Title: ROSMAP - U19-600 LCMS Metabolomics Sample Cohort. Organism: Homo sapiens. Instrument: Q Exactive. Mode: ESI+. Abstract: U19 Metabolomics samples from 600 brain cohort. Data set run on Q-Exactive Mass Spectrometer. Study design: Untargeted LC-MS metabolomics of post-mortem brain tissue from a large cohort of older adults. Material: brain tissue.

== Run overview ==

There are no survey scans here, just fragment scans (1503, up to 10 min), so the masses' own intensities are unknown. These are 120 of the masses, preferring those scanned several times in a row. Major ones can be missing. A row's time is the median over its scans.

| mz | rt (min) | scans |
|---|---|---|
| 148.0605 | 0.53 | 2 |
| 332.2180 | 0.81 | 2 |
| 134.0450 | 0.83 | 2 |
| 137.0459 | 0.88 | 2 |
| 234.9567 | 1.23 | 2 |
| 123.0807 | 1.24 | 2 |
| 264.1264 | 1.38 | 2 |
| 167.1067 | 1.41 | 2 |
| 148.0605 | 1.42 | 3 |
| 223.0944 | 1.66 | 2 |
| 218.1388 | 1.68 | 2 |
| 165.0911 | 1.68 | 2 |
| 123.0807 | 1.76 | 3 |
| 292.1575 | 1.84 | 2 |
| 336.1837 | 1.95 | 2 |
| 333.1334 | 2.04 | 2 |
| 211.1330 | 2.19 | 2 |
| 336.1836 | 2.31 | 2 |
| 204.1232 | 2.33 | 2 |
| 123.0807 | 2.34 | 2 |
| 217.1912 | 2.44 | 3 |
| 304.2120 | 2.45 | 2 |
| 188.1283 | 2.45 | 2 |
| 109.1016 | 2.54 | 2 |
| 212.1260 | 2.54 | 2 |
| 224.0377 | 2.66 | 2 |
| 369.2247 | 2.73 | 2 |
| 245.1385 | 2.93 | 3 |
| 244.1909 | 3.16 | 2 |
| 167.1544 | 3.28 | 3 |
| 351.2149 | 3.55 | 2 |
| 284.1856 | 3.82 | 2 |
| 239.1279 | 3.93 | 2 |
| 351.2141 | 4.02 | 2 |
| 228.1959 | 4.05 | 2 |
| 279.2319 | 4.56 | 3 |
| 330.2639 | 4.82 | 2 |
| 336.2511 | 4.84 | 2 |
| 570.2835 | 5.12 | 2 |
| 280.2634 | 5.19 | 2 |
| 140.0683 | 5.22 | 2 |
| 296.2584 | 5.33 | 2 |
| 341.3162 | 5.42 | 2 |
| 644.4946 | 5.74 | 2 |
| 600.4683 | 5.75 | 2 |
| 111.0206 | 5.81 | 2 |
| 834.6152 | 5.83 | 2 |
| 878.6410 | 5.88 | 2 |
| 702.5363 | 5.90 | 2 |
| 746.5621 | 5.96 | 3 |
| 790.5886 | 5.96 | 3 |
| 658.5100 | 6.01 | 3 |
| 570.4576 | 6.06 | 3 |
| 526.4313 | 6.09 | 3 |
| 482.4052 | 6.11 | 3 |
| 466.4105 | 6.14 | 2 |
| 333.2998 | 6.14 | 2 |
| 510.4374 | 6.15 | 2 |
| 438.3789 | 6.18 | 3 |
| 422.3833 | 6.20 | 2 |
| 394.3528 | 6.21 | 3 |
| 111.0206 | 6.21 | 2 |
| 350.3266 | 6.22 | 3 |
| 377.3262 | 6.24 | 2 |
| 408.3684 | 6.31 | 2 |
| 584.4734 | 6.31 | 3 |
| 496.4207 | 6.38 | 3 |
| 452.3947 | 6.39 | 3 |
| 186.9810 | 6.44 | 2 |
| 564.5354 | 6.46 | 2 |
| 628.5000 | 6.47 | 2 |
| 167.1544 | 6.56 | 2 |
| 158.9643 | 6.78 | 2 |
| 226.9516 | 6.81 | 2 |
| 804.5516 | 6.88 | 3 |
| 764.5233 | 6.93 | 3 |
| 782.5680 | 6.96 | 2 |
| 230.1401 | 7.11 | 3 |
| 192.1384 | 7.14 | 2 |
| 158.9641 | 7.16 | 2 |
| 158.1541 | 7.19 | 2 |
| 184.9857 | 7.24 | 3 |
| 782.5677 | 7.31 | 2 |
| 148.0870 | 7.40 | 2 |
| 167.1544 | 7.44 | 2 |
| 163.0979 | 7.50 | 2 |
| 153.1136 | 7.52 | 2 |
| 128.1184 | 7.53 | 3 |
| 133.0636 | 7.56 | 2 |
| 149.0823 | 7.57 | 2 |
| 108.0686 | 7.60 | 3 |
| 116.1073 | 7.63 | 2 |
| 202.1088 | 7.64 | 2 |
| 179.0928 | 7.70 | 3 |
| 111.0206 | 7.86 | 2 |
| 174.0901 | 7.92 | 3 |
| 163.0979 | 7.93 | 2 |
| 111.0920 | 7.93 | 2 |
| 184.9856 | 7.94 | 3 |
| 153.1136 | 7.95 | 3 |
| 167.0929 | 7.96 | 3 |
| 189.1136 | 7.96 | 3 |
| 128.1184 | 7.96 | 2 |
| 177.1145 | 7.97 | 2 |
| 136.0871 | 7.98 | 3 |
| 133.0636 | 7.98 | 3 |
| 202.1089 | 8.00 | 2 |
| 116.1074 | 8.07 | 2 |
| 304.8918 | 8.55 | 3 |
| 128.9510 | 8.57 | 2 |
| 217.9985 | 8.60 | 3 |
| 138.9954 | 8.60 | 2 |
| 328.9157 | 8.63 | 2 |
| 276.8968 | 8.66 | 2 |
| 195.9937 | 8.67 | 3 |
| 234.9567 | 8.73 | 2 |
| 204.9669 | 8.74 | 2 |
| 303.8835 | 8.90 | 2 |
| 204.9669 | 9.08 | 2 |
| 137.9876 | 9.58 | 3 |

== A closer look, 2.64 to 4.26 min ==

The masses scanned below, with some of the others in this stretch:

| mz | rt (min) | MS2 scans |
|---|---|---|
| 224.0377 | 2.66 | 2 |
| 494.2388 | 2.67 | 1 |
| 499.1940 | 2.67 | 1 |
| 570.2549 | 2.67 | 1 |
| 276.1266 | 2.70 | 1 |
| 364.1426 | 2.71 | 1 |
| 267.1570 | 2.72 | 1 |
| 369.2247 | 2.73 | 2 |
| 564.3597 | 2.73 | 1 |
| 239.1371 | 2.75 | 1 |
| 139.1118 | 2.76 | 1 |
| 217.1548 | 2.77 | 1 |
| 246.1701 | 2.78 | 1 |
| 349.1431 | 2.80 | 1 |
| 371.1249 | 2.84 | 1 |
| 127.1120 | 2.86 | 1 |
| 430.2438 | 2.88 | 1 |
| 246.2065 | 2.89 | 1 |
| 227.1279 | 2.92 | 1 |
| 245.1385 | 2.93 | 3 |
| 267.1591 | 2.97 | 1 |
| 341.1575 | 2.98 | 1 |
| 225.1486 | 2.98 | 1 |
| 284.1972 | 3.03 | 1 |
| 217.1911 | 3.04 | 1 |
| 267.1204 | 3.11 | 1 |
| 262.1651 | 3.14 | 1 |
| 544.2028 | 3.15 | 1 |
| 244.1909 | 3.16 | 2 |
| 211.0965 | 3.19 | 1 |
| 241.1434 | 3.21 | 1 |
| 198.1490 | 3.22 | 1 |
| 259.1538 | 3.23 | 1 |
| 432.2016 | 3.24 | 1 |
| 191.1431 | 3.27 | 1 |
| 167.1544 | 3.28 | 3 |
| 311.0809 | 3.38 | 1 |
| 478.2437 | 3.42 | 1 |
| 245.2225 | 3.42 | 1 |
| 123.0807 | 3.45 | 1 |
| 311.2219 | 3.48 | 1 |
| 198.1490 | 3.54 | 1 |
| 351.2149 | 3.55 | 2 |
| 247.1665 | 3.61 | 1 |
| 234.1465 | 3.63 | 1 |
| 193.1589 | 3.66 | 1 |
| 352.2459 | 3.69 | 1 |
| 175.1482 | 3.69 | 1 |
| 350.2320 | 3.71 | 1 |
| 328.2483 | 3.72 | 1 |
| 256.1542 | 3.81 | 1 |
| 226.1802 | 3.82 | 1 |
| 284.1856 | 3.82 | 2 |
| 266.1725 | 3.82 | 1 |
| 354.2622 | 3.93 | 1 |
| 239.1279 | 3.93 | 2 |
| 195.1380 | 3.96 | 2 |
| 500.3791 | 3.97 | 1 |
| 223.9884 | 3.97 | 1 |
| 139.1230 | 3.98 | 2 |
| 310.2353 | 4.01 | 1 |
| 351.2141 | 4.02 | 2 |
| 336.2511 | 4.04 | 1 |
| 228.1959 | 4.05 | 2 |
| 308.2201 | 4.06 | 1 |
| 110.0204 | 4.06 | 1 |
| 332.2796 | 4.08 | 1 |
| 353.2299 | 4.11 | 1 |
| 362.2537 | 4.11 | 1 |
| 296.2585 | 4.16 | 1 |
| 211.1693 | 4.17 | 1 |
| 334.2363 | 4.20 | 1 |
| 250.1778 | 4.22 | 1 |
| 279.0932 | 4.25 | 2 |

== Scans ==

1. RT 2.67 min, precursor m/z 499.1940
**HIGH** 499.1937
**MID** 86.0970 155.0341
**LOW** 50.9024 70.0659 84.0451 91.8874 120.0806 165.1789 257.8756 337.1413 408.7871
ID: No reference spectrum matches. Formula: undetermined. Neutral losses: C6H10O5 to 337.1413. Fragments with one fitting formula: 155.0341 C7H7O4+, 120.0806 C8H10N+, 86.0970 C5H12N+, 84.0451 C4H6NO+. Possible markers: 120.0806 (phenylalanine immonium), 86.0970 (leucine or isoleucine immonium), 84.0451 (glutamate or glutamine fragment).

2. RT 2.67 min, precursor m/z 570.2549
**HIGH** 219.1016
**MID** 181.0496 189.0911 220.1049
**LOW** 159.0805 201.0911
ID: [M+NH4]+ of C27H36O12; a weak lead is 5'-Methoxyisolariciresinol 3alpha-O-beta-glucopyranoside, COc1cc2c(cc1O)C(c1cc(OC)c(O)c(OC)c1)C(COC1OC(CO)C(O)C(O)C1O)C(CO)C2 or something close to it. Likely class: Lignan glycosides.
Assigned peaks: 181.0496 C9H9O4+ | 189.0911 C12H13O2+ | 219.1016 C13H15O3+
Structure candidates for C27H36O12 [M+NH4]+, most likely first: 18% 5'-Methoxyisolariciresinol 3alpha-O-beta-glucopyranoside, COc1cc2c(cc1O)C(c1cc(OC)c(O)c(OC)c1)C(COC1OC(CO)C(O)C(O)C1O)C(CO)C2 | 13% Lyoniside, COc1cc(C2c3c(cc(OC)c(O)c3OC)CC(CO)C2COC2OCC(O)C(O)C2O)cc(OC)c1O | 69% none of these

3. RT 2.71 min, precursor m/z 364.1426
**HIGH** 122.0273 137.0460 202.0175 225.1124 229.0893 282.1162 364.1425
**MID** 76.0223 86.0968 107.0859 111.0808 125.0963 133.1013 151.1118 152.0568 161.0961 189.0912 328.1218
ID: Likely formula C15H25NO7S ([M+H]+, ion C15H26NO7S+).
Assigned peaks: 76.0223 C2H6NS+ | 86.0968 C5H12N+ | 107.0859 C8H11+ | 111.0808 C7H11O+ | 122.0273 C3H8NO2S+ | 125.0963 C8H13O+ | 133.1013 C10H13+ | 151.1118 C10H15O+ | 161.0961 C11H13O+ | 189.0912 C12H13O2+ | 202.0175 C7H8NO4S+ | 225.1124 C12H17O4+ | 229.0893 C11H17O3S+ | 282.1162 C14H20NO3S+ | 328.1218 C15H22NO5S+ (loss of 2 H2O) | 364.1425 C15H26NO7S+ (precursor)

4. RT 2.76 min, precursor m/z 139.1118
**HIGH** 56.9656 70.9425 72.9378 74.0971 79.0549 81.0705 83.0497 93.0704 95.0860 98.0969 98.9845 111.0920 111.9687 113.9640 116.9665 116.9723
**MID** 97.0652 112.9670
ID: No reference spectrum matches. Formula: undetermined. Neutral losses: C3H6 to 97.0652, C2H6O to 93.0704, C4H8 to 83.0497. Fragments with one fitting formula: 111.0920 C6H11N2+, 98.0969 C6H12N+, 97.0652 C6H9O+, 95.0860 C7H11+, 93.0704 C7H9+, 83.0497 C5H7O+, 81.0705 C6H9+, 79.0549 C6H7+.

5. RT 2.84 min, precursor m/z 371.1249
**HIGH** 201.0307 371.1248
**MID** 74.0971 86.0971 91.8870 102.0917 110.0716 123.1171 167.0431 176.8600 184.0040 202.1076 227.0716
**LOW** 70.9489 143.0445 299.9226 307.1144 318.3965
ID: Likely formula C14H24N2O6S ([M+Na]+, ion C14H24N2NaO6S+). Another ion of the same compound would help confirm this.
Assigned peaks: 74.0971 C4H12N+ | 86.0971 C5H12N+ | 102.0917 C5H12NO+ | 123.1171 C9H15+ | 143.0445 C5H7N2O3+ | 167.0431 C5H8N2NaO3+ | 202.1076 C9H16NO4+ | 227.0716 C9H16NaO3S+ | 371.1248 C14H24N2NaO6S+ (precursor)

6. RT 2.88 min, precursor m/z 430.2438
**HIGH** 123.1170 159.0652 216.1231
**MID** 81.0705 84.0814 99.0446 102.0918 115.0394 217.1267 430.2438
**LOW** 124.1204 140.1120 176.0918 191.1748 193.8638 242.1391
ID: [M+H]+ of C21H35NO8, probably COC(=O)CCC(=O)OCCN1C(C)(C)CC(OC(=O)CCC(=O)OC)CC1(C)C. Likely class: Carboxylic acids and derivatives.
Assigned peaks: 81.0705 C6H9+ | 84.0814 C5H10N+ tetrahydropyridinium (piperidine type) | 99.0446 C5H7O2+ | 102.0918 C5H12NO+ | 115.0394 C5H7O3+ from *C(=O)CCC(=O)OC | 123.1170 C9H15+ | 159.0652 C7H11O4+ from *CCOC(=O)CCC(=O)OC | 216.1231 C10H18NO4+ | 430.2438 C21H36NO8+ (precursor)
Structure candidates for C21H35NO8 [M+H]+, most likely first: 78% COC(=O)CCC(=O)OCCN1C(C)(C)CC(OC(=O)CCC(=O)OC)CC1(C)C | 22% none of these

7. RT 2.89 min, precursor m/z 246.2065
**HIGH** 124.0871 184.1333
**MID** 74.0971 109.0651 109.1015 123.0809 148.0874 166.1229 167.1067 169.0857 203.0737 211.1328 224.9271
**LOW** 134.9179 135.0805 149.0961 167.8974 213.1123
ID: Ion formula probably C13H28NO3+. A better scan would help confirm this.

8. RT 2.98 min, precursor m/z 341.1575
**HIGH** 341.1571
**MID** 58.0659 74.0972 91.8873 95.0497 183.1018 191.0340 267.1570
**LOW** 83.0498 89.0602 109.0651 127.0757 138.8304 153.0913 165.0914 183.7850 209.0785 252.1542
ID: The ion is C15H26NaO7+. Another ion of the same compound would help confirm this.

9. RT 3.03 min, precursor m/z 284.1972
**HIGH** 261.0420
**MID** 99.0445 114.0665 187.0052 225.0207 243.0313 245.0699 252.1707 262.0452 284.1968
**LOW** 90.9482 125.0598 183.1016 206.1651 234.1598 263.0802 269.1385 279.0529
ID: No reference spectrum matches. Formula: undetermined. Fragments with one fitting formula: 114.0665 C4H8N3O+, 99.0445 C5H7O2+.

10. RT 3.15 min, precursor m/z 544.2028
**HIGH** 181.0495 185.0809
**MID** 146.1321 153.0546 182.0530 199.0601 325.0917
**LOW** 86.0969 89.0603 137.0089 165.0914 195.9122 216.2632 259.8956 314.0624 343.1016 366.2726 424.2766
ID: [M+NH4]+ of C24H30O13; a weak lead is COc1cc(C(=O)OCC2OC(Oc3cc(OC)c(OC)c(OC)c3)C(O)C(O)C2O)cc(OC)c1O or something close to it. Likely class: Tannins.
Assigned peaks: 153.0546 C8H9O3+ | 165.0914 C10H13O2+ | 181.0495 C9H9O4+ | 185.0809 C9H13O4+ | 199.0601 C9H11O5+ | 325.0917 C15H17O8+
Structure candidates for C24H30O13 [M+NH4]+, most likely first: 38% COc1cc(C(=O)OCC2OC(Oc3cc(OC)c(OC)c(OC)c3)C(O)C(O)C2O)cc(OC)c1O | 62% none of these

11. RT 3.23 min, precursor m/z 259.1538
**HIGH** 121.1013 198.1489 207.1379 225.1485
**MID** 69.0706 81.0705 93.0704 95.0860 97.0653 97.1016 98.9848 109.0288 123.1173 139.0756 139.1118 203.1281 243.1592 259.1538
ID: Likely formula C13H22O5 ([M+H]+, ion C13H23O5+). A better scan would help confirm this.
Assigned peaks: 69.0706 C5H9+ | 81.0705 C6H9+ | 93.0704 C7H9+ | 95.0860 C7H11+ | 97.0653 C6H9O+ | 97.1016 C7H13+ | 109.0288 C6H5O2+ | 121.1013 C9H13+ | 123.1173 C9H15+ | 139.0756 C8H11O2+ | 139.1118 C9H15O+ | 203.1281 C10H19O4+ (loss of C3H4O) | 259.1538 C13H23O5+ (precursor)

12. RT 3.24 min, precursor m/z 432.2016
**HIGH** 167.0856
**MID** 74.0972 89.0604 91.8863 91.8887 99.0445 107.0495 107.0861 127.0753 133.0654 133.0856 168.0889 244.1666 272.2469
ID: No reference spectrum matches. Tentative formulas, best first: C23H30NO7+ 0.58. Assuming C23H30NO7+: assigned product ions: 167.0856 C13H11+, 133.0856 C6H13O3+, 133.0654 C9H9O+, 127.0753 C7H11O2+, 107.0861 C8H11+, 107.0495 C7H7O+, 99.0445 C5H7O2+, 89.0604 C4H9O2+, 74.0972 C4H12N+.

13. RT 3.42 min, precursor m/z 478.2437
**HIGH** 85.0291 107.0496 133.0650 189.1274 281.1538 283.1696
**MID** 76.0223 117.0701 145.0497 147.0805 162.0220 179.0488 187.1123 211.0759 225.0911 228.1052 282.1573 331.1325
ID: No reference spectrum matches. Formula: undetermined. Fragments with one fitting formula: 147.0805 C10H11O+, 145.0497 C6H9O4+, 117.0701 C9H9+, 107.0496 C7H7O+.

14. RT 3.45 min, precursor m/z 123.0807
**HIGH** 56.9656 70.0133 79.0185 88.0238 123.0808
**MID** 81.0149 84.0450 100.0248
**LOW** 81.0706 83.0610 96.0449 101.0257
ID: Likely formula C8H10O ([M+H]+, ion C8H11O+).

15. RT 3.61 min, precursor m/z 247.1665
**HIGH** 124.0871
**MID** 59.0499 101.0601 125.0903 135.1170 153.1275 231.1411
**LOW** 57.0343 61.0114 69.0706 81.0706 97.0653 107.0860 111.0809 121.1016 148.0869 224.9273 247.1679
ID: Ion formula probably C12H19N6+. A better scan would help confirm this.
Assigned peaks: 69.0706 C5H9+ | 124.0871 C6H10N3+ | 247.1679 C12H19N6+ (precursor)

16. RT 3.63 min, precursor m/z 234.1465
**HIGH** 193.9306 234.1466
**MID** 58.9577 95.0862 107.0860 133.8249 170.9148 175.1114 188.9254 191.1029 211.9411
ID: The ion is C12H21NNaO2+. Another ion of the same compound would help confirm this.

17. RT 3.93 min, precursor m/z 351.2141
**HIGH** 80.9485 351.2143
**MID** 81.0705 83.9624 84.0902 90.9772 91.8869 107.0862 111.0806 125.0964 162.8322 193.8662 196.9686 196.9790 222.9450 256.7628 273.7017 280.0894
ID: The ion is C18H32NaO5+. Another ion of the same compound would help confirm this.

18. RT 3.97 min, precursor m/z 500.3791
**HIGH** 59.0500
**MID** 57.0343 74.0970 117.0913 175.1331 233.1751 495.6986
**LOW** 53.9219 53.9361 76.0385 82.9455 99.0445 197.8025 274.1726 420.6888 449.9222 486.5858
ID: Tentatively PPG (8), CC(O)COC(C)COC(C)COC(C)COC(C)COC(C)COC(C)COC(C)CO (C24H50O9, [M+NH4]+). Likely class: Organooxygen compounds.
Assigned peaks: 57.0343 C3H5O+ | 59.0500 C3H7O+ | 99.0445 C5H7O2+ | 117.0913 C6H13O2+ | 175.1331 C9H19O3+ | 233.1751 C12H25O4+
Structure candidates for C24H50O9 [M+NH4]+, most likely first: 70% PPG (8), CC(O)COC(C)COC(C)COC(C)COC(C)COC(C)COC(C)COC(C)CO | 6% CC(O)COC(C)COC(C)COC(C)COCC(C)OCC(C)OCC(C)OCC(C)O | 24% none of these

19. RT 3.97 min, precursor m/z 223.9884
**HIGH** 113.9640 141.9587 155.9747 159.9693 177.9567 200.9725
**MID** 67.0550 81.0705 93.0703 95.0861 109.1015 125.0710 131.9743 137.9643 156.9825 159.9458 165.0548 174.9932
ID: Likely inorganic or metal-containing ion.

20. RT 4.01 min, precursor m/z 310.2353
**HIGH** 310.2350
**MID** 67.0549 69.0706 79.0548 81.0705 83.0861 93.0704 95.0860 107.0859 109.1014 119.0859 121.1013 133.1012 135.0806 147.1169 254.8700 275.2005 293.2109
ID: The ion is C16H33NNaO3+. Another ion of the same compound would help confirm this.
Assigned peaks: 67.0549 C5H7+ | 69.0706 C5H9+ | 79.0548 C6H7+ | 81.0705 C6H9+ | 83.0861 C6H11+ | 93.0704 C7H9+ | 95.0860 C7H11+ | 107.0859 C8H11+ | 109.1014 C8H13+ | 119.0859 C9H11+ | 121.1013 C9H13+ | 133.1012 C10H13+ | 135.0806 C9H11O+ | 147.1169 C11H15+ | 310.2350 C16H33NNaO3+ (precursor)

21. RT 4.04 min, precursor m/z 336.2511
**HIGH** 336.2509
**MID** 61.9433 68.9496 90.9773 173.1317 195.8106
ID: The ion is C18H35NNaO3+. Another ion of the same compound would help confirm this.

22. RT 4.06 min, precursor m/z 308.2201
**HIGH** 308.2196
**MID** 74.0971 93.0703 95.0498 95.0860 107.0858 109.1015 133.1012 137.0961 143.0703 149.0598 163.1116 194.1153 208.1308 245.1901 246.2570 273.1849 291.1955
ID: Ion formula probably C16H31NNaO3+. A better scan would help confirm this.
Assigned peaks: 74.0971 C4H12N+ | 93.0703 C7H9+ | 95.0498 C6H7O+ | 95.0860 C7H11+ | 107.0858 C8H11+ | 109.1015 C8H13+ | 133.1012 C10H13+ | 137.0961 C9H13O+ | 143.0703 C7H11O3+ | 163.1116 C11H15O+ | 194.1153 C9H17NNaO2+ | 208.1308 C10H19NNaO2+ | 308.2196 C16H31NNaO3+ (precursor)
Structure candidates for C16H31NO3 [M+Na]+, most likely first: 13% Gly-C14:0, CCCCCCCCCCCCCC(=O)NCC(=O)O | 87% none of these

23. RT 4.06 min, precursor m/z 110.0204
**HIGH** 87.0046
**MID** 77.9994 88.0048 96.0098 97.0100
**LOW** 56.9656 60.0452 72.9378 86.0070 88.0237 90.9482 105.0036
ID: Likely inorganic or metal-containing ion. A better scan would help confirm this.

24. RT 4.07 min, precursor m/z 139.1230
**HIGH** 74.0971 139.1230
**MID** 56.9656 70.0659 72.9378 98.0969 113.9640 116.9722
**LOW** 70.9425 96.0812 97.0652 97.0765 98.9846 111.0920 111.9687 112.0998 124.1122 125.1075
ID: Ion formula probably C8H15N2+. The call may need more than this one scan.
Assigned peaks: 70.0659 C4H8N+ (loss of C4H7N) | 74.0971 C4H12N+ (loss of C4H3N) | 96.0812 C6H10N+ (loss of C2H5N) | 97.0765 C5H9N2+ (loss of C3H6) | 98.0969 C6H12N+ (loss of C2H3N) | 111.0920 C6H11N2+ (loss of C2H4) | 125.1075 C7H13N2+ (loss of CH2) | 139.1230 C8H15N2+ (precursor)

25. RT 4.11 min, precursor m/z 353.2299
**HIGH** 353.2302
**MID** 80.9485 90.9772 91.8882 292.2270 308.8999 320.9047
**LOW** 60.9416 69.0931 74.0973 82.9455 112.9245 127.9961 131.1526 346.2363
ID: The ion is C18H34NaO5+. Another ion of the same compound would help confirm this.

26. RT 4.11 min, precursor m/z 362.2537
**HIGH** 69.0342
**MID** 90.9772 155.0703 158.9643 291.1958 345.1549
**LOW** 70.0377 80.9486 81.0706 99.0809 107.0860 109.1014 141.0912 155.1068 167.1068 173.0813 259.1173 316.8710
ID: Likely formula C18H32O6 ([M+NH4]+, ion C18H36NO6+).
Assigned peaks: 69.0342 C4H5O+ | 155.0703 C8H11O3+ | 173.0813 C8H13O4+ | 291.1958 C18H27O3+

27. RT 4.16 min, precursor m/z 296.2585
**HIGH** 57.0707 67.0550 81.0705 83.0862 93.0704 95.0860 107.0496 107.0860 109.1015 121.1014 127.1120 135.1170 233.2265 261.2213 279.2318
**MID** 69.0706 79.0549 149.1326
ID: Likely formula C18H30O2 ([M+NH4]+, ion C18H34NO2+).
Assigned peaks: 57.0707 C4H9+ | 67.0550 C5H7+ | 69.0706 C5H9+ | 79.0549 C6H7+ | 81.0705 C6H9+ | 83.0862 C6H11+ | 93.0704 C7H9+ | 95.0860 C7H11+ | 107.0496 C7H7O+ | 107.0860 C8H11+ | 109.1015 C8H13+ | 121.1014 C9H13+ | 127.1120 C8H15O+ | 135.1170 C10H15+ | 149.1326 C11H17+ | 233.2265 C17H29+ (loss of CH5NO2) | 261.2213 C18H29O+ (loss of H2O + NH3) | 279.2318 C18H31O2+ (loss of NH3)

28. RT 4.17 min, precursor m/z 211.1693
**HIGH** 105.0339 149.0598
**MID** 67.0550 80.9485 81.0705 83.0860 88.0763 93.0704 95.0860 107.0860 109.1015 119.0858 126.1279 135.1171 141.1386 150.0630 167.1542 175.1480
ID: Likely formula C13H22O2 ([M+H]+, ion C13H23O2+). Some main peaks are unassigned, so the spectrum may be mixed.

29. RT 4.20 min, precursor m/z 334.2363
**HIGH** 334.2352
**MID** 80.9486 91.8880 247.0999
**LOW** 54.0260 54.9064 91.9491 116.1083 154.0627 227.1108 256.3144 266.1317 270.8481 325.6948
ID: Ion formula probably C18H33NNaO3+. A better scan would help confirm this.

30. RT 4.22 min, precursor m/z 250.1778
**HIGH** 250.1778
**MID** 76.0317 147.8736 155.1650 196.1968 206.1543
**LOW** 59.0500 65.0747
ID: The ion is C13H25NNaO2+. Another ion of the same compound would help confirm this.

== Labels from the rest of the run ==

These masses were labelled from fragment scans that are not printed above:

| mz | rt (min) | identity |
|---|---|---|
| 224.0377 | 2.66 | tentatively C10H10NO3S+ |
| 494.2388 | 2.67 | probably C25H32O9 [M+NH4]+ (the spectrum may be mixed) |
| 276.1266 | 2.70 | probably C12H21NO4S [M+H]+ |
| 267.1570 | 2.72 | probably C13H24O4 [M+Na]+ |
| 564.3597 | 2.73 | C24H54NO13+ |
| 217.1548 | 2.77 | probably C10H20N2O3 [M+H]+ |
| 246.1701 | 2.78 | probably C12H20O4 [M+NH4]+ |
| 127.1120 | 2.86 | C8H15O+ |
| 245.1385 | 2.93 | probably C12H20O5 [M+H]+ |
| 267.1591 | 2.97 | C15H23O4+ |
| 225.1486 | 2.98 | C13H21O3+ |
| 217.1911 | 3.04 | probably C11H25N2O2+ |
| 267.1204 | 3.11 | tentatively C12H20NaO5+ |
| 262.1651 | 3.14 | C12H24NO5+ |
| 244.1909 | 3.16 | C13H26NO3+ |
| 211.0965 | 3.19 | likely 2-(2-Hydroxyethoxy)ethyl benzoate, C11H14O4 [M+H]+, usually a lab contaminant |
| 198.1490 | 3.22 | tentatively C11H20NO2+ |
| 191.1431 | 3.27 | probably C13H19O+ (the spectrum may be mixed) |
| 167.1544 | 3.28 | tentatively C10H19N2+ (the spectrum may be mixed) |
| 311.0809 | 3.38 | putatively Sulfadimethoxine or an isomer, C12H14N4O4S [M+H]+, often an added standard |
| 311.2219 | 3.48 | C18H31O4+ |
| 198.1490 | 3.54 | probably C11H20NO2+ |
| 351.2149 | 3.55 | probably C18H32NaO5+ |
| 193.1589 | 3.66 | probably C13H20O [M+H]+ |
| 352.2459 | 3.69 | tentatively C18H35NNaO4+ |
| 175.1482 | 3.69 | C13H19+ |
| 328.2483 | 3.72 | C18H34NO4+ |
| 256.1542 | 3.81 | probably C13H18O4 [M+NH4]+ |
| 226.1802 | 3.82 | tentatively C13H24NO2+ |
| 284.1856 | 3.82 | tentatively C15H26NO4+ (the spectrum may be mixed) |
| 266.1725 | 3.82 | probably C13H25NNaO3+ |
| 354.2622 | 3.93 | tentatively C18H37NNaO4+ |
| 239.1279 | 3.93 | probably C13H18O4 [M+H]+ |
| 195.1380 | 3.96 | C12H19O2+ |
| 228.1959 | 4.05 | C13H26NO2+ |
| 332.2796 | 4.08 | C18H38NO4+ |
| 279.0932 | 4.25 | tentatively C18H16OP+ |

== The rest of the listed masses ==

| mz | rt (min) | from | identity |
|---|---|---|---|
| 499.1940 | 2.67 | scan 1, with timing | probably [M+Na]+ of the molecule that gives 494.2388 (C25H32O9) |
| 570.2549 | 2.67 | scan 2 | tentatively 5'-Methoxyisolariciresinol 3alpha-O-beta-glucopyranoside or an isomer, C27H36O12 [M+NH4]+ |
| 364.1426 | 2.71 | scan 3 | probably C15H25NO7S [M+H]+ |
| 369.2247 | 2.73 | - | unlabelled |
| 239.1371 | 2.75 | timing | probably [M+Na]+ of the molecule that gives 217.1548 (C10H20N2O3) |
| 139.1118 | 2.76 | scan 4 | unlabelled |
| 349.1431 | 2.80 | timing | probably [M+H]+ of the molecule that gives 371.1249 (C14H24N2O6S) |
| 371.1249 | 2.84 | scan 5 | probably C14H24N2O6S [M+Na]+ |
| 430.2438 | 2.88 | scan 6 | likely COC(=O)CCC(=O)OCCN1C(C)(C)CC(OC(=O)CCC(=O)OC)CC1(C)C, C21H35NO8 [M+H]+, usually a lab contaminant |
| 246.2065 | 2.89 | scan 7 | tentatively C13H28NO3+ |
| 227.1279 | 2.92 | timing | probably [M+H-H2O]+ of the molecule that gives 245.1385 (C12H20O5) |
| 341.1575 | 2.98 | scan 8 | probably C15H26NaO7+ |
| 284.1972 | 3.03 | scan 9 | unlabelled |
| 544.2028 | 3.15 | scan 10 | tentatively COc1cc(C(=O)OCC2OC(Oc3cc(OC)c(OC)c(OC)c3)C(O)C(O)C2O)cc(OC)c1O or an isomer, C24H30O13 [M+NH4]+ |
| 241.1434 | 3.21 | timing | probably [M+H-H2O]+ of the molecule that gives 259.1538 (C13H22O5) |
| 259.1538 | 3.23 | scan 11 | probably C13H22O5 [M+H]+ |
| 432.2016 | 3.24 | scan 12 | unlabelled |
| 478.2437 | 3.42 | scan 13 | unlabelled |
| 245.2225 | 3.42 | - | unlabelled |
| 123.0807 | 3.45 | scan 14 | probably C8H10O [M+H]+ |
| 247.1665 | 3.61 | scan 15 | tentatively C12H19N6+ |
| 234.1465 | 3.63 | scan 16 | probably C12H21NNaO2+ |
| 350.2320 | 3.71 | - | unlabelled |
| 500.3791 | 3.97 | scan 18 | tentatively PPG (8), C24H50O9 [M+NH4]+, usually a lab contaminant |
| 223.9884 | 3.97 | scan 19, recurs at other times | probably an inorganic or metal-containing ion (perhaps background, or a peak's tail) |
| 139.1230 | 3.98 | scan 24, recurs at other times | tentatively C8H15N2+ (perhaps background, or a peak's tail) |
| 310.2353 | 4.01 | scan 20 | probably C16H33NNaO3+ |
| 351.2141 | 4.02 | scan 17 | probably C18H32NaO5+ |
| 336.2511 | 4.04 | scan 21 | probably C18H35NNaO3+ |
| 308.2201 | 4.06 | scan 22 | tentatively C16H31NNaO3+ |
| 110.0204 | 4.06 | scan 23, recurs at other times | probably an inorganic or metal-containing ion (perhaps background, or a peak's tail) |
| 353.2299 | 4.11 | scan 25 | probably C18H34NaO5+ |
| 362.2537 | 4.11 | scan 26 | probably C18H32O6 [M+NH4]+ |
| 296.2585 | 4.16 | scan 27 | probably C18H30O2 [M+NH4]+ |
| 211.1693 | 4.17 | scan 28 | probably C13H22O2 [M+H]+ (the spectrum may be mixed) |
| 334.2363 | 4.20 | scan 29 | tentatively C18H33NNaO3+ |
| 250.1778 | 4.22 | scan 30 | probably C13H25NNaO2+ |

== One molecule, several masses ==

- At 2.67 min, 2 masses probably come from one molecule, C25H32O9: 494.2388 [M+NH4]+ and 499.1940 [M+Na]+.
- At 2.77 min, 2 masses probably come from one molecule, C10H20N2O3: 217.1548 [M+H]+ and 239.1371 [M+Na]+.
- At 2.84 min, 2 masses probably come from one molecule, C14H24N2O6S: 371.1249 [M+Na]+ and 349.1431 [M+H]+.
- At 2.93 min, 2 masses probably come from one molecule, C12H20O5: 245.1385 [M+H]+ and 227.1279 [M+H-H2O]+.
- At 3.23 min, 2 masses probably come from one molecule, C13H22O5: 259.1538 [M+H]+ and 241.1434 [M+H-H2O]+.